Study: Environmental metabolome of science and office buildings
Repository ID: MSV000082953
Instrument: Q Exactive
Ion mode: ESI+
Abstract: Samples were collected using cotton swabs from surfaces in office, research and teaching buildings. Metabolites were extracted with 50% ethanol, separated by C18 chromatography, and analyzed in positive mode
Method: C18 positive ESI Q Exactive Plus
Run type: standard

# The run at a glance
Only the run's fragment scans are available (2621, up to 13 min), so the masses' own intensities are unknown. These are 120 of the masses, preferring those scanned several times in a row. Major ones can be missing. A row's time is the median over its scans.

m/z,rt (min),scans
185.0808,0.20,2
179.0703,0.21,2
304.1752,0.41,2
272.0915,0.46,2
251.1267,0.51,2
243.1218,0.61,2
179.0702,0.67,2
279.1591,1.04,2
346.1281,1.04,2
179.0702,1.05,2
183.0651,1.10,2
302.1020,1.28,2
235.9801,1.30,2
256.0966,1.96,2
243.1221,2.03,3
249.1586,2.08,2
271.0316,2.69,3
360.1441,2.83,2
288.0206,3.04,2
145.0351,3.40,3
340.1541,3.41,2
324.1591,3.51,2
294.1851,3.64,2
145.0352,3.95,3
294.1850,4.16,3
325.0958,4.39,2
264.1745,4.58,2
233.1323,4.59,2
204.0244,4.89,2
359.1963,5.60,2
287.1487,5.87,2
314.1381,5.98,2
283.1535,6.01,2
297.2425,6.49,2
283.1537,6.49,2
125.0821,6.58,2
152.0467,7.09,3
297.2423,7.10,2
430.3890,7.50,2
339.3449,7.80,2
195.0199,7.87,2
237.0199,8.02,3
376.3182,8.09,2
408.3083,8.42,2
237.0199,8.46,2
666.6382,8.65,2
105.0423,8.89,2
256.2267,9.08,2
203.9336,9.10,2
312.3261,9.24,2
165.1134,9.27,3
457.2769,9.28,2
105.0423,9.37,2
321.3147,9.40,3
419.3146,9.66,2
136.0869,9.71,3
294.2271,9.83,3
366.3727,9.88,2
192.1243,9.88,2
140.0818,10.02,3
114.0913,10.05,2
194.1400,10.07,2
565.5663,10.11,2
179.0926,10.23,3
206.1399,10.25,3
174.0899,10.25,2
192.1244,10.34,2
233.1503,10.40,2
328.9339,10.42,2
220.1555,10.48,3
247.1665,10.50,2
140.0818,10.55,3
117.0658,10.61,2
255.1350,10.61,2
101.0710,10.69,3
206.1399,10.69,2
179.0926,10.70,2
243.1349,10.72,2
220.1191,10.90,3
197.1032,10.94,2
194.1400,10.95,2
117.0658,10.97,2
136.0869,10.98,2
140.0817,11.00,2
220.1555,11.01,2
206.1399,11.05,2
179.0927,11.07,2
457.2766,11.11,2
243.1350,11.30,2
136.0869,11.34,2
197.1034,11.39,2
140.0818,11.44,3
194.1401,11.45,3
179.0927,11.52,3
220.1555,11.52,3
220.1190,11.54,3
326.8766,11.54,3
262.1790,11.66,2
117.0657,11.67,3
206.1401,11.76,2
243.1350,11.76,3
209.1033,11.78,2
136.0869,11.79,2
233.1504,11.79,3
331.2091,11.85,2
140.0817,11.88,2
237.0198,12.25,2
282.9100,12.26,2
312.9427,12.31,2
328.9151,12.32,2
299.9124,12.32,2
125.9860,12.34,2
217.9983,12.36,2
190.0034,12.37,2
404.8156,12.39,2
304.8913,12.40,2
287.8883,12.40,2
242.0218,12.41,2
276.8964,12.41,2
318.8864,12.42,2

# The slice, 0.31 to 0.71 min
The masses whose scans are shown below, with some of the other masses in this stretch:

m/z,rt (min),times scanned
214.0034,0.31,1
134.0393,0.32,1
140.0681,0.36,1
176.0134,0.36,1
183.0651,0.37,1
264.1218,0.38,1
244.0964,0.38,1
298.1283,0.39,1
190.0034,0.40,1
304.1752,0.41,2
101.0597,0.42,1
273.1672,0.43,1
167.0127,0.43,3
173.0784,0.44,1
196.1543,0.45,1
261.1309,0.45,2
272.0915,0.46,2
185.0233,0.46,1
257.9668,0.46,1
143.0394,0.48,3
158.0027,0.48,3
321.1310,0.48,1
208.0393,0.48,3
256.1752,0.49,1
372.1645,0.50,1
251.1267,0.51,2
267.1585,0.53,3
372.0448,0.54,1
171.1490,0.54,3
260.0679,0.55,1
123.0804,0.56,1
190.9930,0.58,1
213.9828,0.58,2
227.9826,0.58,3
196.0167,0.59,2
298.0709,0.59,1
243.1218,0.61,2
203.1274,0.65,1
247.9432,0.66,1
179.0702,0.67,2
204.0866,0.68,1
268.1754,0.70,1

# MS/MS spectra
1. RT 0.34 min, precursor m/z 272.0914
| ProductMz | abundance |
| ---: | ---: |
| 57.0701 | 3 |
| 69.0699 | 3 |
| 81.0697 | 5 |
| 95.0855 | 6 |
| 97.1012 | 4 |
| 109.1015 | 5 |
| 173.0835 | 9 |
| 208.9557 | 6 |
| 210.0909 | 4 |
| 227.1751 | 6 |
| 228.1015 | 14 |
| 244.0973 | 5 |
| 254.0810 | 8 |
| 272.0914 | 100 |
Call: C15H14NO4+ fits the precursor's mass; [M+H]+ of C15H13NO4. Structure not assigned.
Annotated peaks: 272.0914 C15H14NO4+ (precursor); 254.0810 C15H12NO3+ (H2O lost); 244.0973 C14H14NO3+ (CO lost); 228.1015 C14H14NO2+ (CO2 lost); 210.0909 C14H12NO+ (CH2O3 lost); 173.0835 C11H11NO+•; 81.0697 C6H9+ (C9H5NO4 lost); 69.0699 C5H9+

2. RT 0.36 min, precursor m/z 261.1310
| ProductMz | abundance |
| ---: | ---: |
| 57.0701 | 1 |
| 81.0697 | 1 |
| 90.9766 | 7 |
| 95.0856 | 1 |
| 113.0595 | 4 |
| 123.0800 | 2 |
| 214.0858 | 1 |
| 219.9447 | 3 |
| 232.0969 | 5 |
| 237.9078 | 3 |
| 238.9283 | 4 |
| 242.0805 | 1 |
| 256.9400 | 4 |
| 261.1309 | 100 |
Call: The ion is C10H22NaO6+. This ion alone may not settle the call.

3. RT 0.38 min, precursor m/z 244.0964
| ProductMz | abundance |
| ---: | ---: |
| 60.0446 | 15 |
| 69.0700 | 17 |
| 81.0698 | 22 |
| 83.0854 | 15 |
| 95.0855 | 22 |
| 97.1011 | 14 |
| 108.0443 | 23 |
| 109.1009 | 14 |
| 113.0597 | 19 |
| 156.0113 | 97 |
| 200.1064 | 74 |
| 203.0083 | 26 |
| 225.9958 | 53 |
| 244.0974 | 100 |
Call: Losses from the precursor: CO2 to 200.1064. Small ions: 113.0597 C6H9O2+, 108.0443 C6H6NO+, 95.0855 C7H11+, 81.0698 C6H9+, 69.0700 C5H9+, 60.0446 C2H6NO+.

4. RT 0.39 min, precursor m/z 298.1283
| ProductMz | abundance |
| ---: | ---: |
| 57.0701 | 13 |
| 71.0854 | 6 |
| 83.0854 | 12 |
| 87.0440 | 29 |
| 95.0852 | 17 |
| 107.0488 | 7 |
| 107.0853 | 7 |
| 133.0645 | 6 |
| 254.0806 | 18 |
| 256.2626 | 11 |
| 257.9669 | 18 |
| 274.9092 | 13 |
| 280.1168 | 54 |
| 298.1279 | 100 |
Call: Ion formula probably C14H20NO6+. Confidence 0.81.
Annotated peaks: 298.1279 C14H20NO6+ (precursor); 280.1168 C14H18NO5+ (H2O lost); 133.0645 C9H9O+ (C5H11NO5 lost); 107.0853 C8H11+ (C6H9NO6 lost); 107.0488 C7H7O+ (C7H13NO5 lost); 95.0852 C7H11+; 87.0440 C4H7O2+; 83.0854 C6H11+; 71.0854 C5H11+; 57.0701 C4H9+

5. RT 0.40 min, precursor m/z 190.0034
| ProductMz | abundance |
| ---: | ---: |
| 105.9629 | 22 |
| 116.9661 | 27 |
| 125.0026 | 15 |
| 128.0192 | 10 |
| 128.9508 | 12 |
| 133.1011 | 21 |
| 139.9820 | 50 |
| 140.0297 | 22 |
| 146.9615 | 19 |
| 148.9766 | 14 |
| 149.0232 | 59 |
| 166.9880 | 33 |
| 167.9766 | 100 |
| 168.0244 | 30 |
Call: No confident match or formula.

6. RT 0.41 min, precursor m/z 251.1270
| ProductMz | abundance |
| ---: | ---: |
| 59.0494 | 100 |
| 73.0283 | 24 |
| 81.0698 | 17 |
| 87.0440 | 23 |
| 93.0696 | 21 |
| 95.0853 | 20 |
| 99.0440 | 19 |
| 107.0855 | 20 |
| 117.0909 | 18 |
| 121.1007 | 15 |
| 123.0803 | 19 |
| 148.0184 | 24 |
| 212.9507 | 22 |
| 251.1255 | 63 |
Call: Tentative formulas, best first: C14H19O4+, score 0.85. The first would be C14H18O4 as [M+H]+. Assuming C14H19O4+: fragments: 123.0803 C8H11O+, 121.1007 C9H13+, 117.0909 C6H13O2+, 107.0855 C8H11+, 99.0440 C5H7O2+, 95.0853 C7H11+, 93.0696 C7H9+, 87.0440 C4H7O2+, 81.0698 C6H9+, 73.0283 C3H5O2+, 59.0494 C3H7O+.

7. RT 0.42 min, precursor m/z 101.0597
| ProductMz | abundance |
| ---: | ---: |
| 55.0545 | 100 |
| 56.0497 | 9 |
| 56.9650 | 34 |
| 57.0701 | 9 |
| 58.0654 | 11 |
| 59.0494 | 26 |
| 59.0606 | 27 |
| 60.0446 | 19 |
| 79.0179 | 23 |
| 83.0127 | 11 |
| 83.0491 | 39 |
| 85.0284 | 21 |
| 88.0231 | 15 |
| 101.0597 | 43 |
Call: C5H9O2+; most likely C5H8O2 as [M+H]+. No structure assigned. Confidence 0.90.
Annotated peaks: 101.0597 C5H9O2+ (precursor); 85.0284 C4H5O2+ (CH4 lost); 83.0491 C5H7O+ (H2O lost); 59.0494 C3H7O+ (C2H2O lost); 57.0701 C4H9+ (CO2 lost); 55.0545 C4H7+ (CH2O2 lost)
Possible structures for C5H8O2 [M+H]+ (probability): 5-valerolactone, O=C1CCCCO1 0.23; pent-2-enoic acid, CCC=CC(=O)O 0.11; 4-ethyloxetan-2-one, CCC1CC(=O)O1 0.03; Cyclobutanecarboxylic acid, O=C(O)C1CCC1 0.03; something else 0.60

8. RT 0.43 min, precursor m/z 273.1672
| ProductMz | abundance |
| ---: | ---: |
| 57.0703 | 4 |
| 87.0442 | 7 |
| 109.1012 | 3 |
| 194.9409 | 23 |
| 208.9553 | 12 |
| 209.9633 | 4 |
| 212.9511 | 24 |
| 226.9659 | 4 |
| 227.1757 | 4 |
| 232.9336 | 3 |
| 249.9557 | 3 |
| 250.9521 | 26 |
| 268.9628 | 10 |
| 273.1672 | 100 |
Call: Small ions: 109.1012 C8H13+, 57.0703 C4H9+.

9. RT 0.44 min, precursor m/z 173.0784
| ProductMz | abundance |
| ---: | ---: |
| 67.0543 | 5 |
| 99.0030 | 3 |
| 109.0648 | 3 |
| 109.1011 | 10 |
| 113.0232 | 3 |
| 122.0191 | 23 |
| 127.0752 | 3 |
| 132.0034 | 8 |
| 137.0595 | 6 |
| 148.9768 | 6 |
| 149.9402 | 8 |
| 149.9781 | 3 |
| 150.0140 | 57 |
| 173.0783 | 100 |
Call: The ion is C6H14NaO4+. This ion alone may not settle the call.

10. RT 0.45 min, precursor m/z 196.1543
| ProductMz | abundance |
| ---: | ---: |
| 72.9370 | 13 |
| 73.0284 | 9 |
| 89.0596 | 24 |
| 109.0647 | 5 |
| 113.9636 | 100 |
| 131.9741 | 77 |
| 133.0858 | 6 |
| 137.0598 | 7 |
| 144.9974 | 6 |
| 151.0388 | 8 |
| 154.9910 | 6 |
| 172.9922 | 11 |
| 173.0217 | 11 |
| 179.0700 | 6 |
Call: The ion is C8H22NO4+. A better scan would help confirm this. Much of the strong signal is not assigned to this ion.

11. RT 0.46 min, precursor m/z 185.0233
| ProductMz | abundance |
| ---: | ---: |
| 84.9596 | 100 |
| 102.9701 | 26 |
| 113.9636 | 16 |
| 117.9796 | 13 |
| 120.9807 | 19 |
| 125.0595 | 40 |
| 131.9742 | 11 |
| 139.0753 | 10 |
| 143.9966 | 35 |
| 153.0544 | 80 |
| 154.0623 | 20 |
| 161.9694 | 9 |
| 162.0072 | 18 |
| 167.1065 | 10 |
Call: Probably not a sample metabolite as such: calcium adduct ion, CaC5H9N2O3+. A better scan would help confirm this. Confidence 0.91.

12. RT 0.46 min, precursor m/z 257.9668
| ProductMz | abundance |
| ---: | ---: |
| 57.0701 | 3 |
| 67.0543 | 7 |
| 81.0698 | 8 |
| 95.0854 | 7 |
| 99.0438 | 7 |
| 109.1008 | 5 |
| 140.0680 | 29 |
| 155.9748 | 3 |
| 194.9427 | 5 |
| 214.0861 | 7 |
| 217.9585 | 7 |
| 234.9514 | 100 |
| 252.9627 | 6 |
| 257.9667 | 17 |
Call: Reads as inorganic or metal-containing ion. A better scan would help confirm this. Confidence 0.78.

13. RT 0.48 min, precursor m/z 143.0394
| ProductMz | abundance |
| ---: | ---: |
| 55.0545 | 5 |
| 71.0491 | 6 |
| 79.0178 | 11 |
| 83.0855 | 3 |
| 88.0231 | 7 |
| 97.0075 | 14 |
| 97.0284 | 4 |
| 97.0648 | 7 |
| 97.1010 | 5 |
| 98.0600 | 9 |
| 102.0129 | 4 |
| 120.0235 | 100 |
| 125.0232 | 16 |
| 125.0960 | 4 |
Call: Small ions: 98.0600 C5H8NO+, 97.0648 C6H9O+, 71.0491 C4H7O+.

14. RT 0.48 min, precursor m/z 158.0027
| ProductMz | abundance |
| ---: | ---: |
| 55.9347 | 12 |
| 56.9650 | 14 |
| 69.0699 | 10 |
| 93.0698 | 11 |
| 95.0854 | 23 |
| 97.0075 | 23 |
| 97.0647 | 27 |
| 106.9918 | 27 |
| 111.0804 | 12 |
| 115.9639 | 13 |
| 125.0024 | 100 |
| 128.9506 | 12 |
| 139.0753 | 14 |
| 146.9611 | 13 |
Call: Unassigned.

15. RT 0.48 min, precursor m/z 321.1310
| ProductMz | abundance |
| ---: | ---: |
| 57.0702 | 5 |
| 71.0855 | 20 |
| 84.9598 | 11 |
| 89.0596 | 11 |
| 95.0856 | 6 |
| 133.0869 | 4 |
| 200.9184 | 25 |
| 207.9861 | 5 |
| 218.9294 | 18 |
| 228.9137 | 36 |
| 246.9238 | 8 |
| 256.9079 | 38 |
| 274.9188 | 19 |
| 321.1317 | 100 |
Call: Ion formula probably C12H26KO7+. This ion alone may not settle the call. Much of the strong signal is not assigned to this ion.

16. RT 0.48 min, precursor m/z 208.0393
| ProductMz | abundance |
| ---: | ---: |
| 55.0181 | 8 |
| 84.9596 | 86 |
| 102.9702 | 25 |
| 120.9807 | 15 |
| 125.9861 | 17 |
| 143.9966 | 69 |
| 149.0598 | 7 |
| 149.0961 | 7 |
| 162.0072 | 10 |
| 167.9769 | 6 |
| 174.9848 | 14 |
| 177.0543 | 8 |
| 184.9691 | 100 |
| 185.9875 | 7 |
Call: Probably not a sample metabolite as such: calcium adduct ion, CaC7H10N3O2+. A better scan would help confirm this. Confidence 0.79.

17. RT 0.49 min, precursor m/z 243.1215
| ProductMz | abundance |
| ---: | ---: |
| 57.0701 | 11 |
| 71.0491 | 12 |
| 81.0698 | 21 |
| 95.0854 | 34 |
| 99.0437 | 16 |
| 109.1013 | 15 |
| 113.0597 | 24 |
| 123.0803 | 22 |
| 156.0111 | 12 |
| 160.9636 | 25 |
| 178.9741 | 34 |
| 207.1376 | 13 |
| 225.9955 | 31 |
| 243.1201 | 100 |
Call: Losses from the precursor: C6H10O5 to 81.0698. Small ions: 123.0803 C8H11O+, 113.0597 C6H9O2+, 109.1013 C8H13+, 95.0854 C7H11+, 81.0698 C6H9+, 71.0491 C4H7O+, 57.0701 C4H9+.

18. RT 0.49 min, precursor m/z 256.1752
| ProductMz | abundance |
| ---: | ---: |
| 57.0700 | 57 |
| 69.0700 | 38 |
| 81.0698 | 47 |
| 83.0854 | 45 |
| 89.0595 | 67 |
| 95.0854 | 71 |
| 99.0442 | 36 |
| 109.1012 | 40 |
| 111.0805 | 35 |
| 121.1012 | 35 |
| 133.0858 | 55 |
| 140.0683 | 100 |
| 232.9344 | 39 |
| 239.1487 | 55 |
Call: C10H26NO6+; most likely C10H22O6 as [M+NH4]+. No structure assigned. Confidence 0.96.
Annotated peaks: 239.1487 C10H23O6+ (NH3 lost); 133.0858 C6H13O3+; 121.1012 C9H13+; 111.0805 C7H11O+; 109.1012 C8H13+; 99.0442 C5H7O2+; 95.0854 C7H11+; 89.0595 C4H9O2+; 83.0854 C6H11+; 81.0698 C6H9+; 69.0700 C5H9+; 57.0700 C4H9+
Possible structures for C10H22O6 [M+NH4]+ (probability): pentaethylene glycol, OCCOCCOCCOCCOCCO 0.10; something else 0.90

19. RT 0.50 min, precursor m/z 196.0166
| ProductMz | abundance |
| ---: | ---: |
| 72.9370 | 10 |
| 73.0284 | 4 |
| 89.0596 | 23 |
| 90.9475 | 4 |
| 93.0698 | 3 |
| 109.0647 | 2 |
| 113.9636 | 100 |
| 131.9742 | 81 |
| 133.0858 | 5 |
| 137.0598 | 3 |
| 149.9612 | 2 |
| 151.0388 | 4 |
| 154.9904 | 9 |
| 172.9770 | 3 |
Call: Probably not a sample metabolite as such: iron adduct ion, FeC6H10N3O+. Confidence 0.73.

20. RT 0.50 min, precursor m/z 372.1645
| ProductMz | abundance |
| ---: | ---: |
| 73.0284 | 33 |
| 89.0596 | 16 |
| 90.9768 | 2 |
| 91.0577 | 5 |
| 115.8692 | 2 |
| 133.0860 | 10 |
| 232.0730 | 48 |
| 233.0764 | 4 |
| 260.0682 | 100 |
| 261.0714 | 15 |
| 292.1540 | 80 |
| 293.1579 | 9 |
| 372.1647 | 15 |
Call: Tentative formulas, best first: C17H26NO8+, score 0.42. Small ions: 133.0860 C6H13O3+, 89.0596 C4H9O2+, 73.0284 C3H5O2+. Commonly read as 89.0596 (polyethylene glycol unit), though other structures fit.

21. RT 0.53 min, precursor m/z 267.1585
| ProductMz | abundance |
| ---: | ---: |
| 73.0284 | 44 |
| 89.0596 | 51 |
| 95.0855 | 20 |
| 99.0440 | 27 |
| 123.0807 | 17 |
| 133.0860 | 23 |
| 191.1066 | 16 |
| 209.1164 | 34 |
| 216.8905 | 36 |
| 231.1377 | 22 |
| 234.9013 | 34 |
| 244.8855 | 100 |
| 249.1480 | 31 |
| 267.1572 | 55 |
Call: Losses from the precursor: H2O to 249.1480, 2 H2O to 231.1377. Small ions: 133.0860 C6H13O3+, 123.0807 C8H11O+, 99.0440 C5H7O2+, 95.0855 C7H11+, 89.0596 C4H9O2+, 73.0284 C3H5O2+. Commonly read as 133.0860 (polyethylene glycol unit), 89.0596 (polyethylene glycol unit), though other structures fit.

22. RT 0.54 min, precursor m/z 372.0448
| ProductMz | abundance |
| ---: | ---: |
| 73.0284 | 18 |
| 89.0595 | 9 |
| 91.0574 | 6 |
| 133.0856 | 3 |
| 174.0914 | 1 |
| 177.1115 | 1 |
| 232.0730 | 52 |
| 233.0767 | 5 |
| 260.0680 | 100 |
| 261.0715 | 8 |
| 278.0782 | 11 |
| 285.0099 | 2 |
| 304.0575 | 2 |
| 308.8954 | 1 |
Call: Tentative formulas, best first: C15H15N3NaO3S2+, score 0.09. Small ions: 89.0595 C4H9O2+, 73.0284 C3H5O2+.

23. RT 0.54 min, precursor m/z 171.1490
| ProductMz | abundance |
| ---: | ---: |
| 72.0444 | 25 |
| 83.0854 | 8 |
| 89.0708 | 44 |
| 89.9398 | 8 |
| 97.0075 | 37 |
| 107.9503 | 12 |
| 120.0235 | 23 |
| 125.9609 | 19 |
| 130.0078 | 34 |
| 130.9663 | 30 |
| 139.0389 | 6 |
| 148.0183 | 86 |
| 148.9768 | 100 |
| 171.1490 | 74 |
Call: The ion is C9H19N2O+. A better scan would help confirm this. Much of the strong signal is not assigned to this ion.

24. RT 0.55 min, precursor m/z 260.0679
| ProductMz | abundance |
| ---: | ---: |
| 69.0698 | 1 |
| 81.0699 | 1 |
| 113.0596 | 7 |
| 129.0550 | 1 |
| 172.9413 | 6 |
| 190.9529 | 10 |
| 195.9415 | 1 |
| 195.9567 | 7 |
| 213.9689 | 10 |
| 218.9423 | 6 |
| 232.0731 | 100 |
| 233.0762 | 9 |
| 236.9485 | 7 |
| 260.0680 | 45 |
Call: Losses from the precursor: CO to 232.0731. Small ions: 113.0596 C6H9O2+.

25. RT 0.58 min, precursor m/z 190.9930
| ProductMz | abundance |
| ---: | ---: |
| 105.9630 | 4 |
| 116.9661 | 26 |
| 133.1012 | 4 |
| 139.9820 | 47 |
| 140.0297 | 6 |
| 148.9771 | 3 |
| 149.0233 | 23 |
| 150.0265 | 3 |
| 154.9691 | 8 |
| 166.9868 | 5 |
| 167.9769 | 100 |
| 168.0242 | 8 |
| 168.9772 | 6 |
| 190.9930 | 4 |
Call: Reads as inorganic or metal-containing ion. Confidence 0.80.

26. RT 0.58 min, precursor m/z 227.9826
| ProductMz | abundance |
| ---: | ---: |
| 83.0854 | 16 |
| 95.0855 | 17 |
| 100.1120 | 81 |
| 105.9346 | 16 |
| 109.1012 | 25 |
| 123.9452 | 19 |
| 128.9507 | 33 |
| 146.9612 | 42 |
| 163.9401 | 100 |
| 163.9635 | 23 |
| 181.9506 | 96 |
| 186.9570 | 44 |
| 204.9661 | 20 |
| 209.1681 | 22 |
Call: Probably not a sample metabolite as such: iron adduct ion, FeC6H8N2O4+. Confidence 0.87.

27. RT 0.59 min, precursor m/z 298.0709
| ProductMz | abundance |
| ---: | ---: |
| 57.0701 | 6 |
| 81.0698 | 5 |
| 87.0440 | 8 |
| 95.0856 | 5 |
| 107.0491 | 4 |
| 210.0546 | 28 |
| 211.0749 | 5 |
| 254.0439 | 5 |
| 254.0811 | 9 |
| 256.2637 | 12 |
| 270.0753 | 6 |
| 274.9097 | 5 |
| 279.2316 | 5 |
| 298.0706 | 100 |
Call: Ion formula probably C16H12NO5+. Confidence 0.63.
Annotated peaks: 298.0706 C16H12NO5+ (precursor); 270.0753 C15H12NO4+ (CO lost); 254.0811 C15H12NO3+ (CO2 lost); 254.0439 C14H8NO4+ (C2H4O lost); 211.0749 C14H11O2+ (C2HNO3 lost); 210.0546 C13H8NO2+ (C3H4O3 lost); 107.0491 C7H7O+ (C9H5NO4 lost)

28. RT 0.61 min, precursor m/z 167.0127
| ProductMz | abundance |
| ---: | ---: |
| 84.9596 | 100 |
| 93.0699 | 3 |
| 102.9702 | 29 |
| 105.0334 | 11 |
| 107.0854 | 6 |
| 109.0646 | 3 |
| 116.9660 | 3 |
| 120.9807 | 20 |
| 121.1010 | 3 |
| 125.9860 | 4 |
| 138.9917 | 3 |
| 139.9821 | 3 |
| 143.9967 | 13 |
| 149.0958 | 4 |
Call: Reads as inorganic or metal-containing ion. Confidence 0.80.

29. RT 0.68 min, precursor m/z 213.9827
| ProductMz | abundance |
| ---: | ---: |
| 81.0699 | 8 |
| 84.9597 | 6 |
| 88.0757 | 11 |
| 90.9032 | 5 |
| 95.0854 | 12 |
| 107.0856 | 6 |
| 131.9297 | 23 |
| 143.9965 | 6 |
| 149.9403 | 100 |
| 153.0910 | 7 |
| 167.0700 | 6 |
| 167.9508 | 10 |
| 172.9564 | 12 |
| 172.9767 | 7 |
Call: Reads as inorganic or metal-containing ion. A better scan would help confirm this. Confidence 0.78.

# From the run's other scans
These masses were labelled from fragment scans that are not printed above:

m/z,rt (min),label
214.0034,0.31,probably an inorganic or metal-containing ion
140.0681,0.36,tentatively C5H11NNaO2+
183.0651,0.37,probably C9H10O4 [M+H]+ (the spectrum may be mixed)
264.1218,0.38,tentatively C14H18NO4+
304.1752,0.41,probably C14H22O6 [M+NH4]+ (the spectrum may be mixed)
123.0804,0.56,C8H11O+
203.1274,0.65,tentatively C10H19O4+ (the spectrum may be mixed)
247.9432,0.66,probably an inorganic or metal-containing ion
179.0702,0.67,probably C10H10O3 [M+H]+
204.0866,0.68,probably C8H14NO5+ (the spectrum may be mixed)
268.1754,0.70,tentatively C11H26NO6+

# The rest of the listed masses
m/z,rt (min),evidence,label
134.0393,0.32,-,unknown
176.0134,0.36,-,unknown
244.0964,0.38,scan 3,unknown
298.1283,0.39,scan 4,tentatively C14H20NO6+
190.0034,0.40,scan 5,unknown
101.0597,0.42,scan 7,probably C5H8O2 [M+H]+
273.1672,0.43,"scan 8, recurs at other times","unknown (perhaps background, or a peak's tail)"
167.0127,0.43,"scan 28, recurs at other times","probably an inorganic or metal-containing ion (perhaps background, or a peak's tail)"
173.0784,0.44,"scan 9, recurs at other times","probably C6H14NaO4+ (perhaps background, or a peak's tail)"
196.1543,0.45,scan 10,probably C8H22NO4+ (the spectrum may be mixed)
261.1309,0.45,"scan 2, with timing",probably [M+Na]+ of the molecule that gives 256.1752 (C10H22O6)
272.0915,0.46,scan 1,probably C15H13NO4 [M+H]+
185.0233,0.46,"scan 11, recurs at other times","probably a calcium adduct ion (perhaps background, or a peak's tail)"
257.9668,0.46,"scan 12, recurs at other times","probably an inorganic or metal-containing ion (perhaps background, or a peak's tail)"
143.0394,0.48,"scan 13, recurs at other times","unknown (perhaps background, or a peak's tail)"
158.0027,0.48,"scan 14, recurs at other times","unknown (perhaps background, or a peak's tail)"
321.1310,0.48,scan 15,tentatively C12H26KO7+ (the spectrum may be mixed)
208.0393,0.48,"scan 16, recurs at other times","probably a calcium adduct ion (perhaps background, or a peak's tail)"
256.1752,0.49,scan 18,probably C10H22O6 [M+NH4]+
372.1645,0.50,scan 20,unknown
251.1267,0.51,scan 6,unknown
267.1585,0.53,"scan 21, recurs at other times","unknown (perhaps background, or a peak's tail)"
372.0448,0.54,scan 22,unknown
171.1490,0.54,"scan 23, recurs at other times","probably C9H19N2O+ (the spectrum may be mixed) (perhaps background, or a peak's tail)"
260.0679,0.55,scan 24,unknown
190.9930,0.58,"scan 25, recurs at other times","probably an inorganic or metal-containing ion (perhaps background, or a peak's tail)"
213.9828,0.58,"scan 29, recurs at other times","probably an inorganic or metal-containing ion (perhaps background, or a peak's tail)"
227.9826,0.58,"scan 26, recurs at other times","probably an iron adduct ion (perhaps background, or a peak's tail)"
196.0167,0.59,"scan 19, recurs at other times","probably an iron adduct ion (perhaps background, or a peak's tail)"
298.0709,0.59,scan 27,tentatively C16H12NO5+
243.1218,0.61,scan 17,unknown

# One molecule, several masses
- At 0.49 min, 2 masses probably come from one molecule, C10H22O6: 256.1752 [M+NH4]+ and 261.1309 [M+Na]+.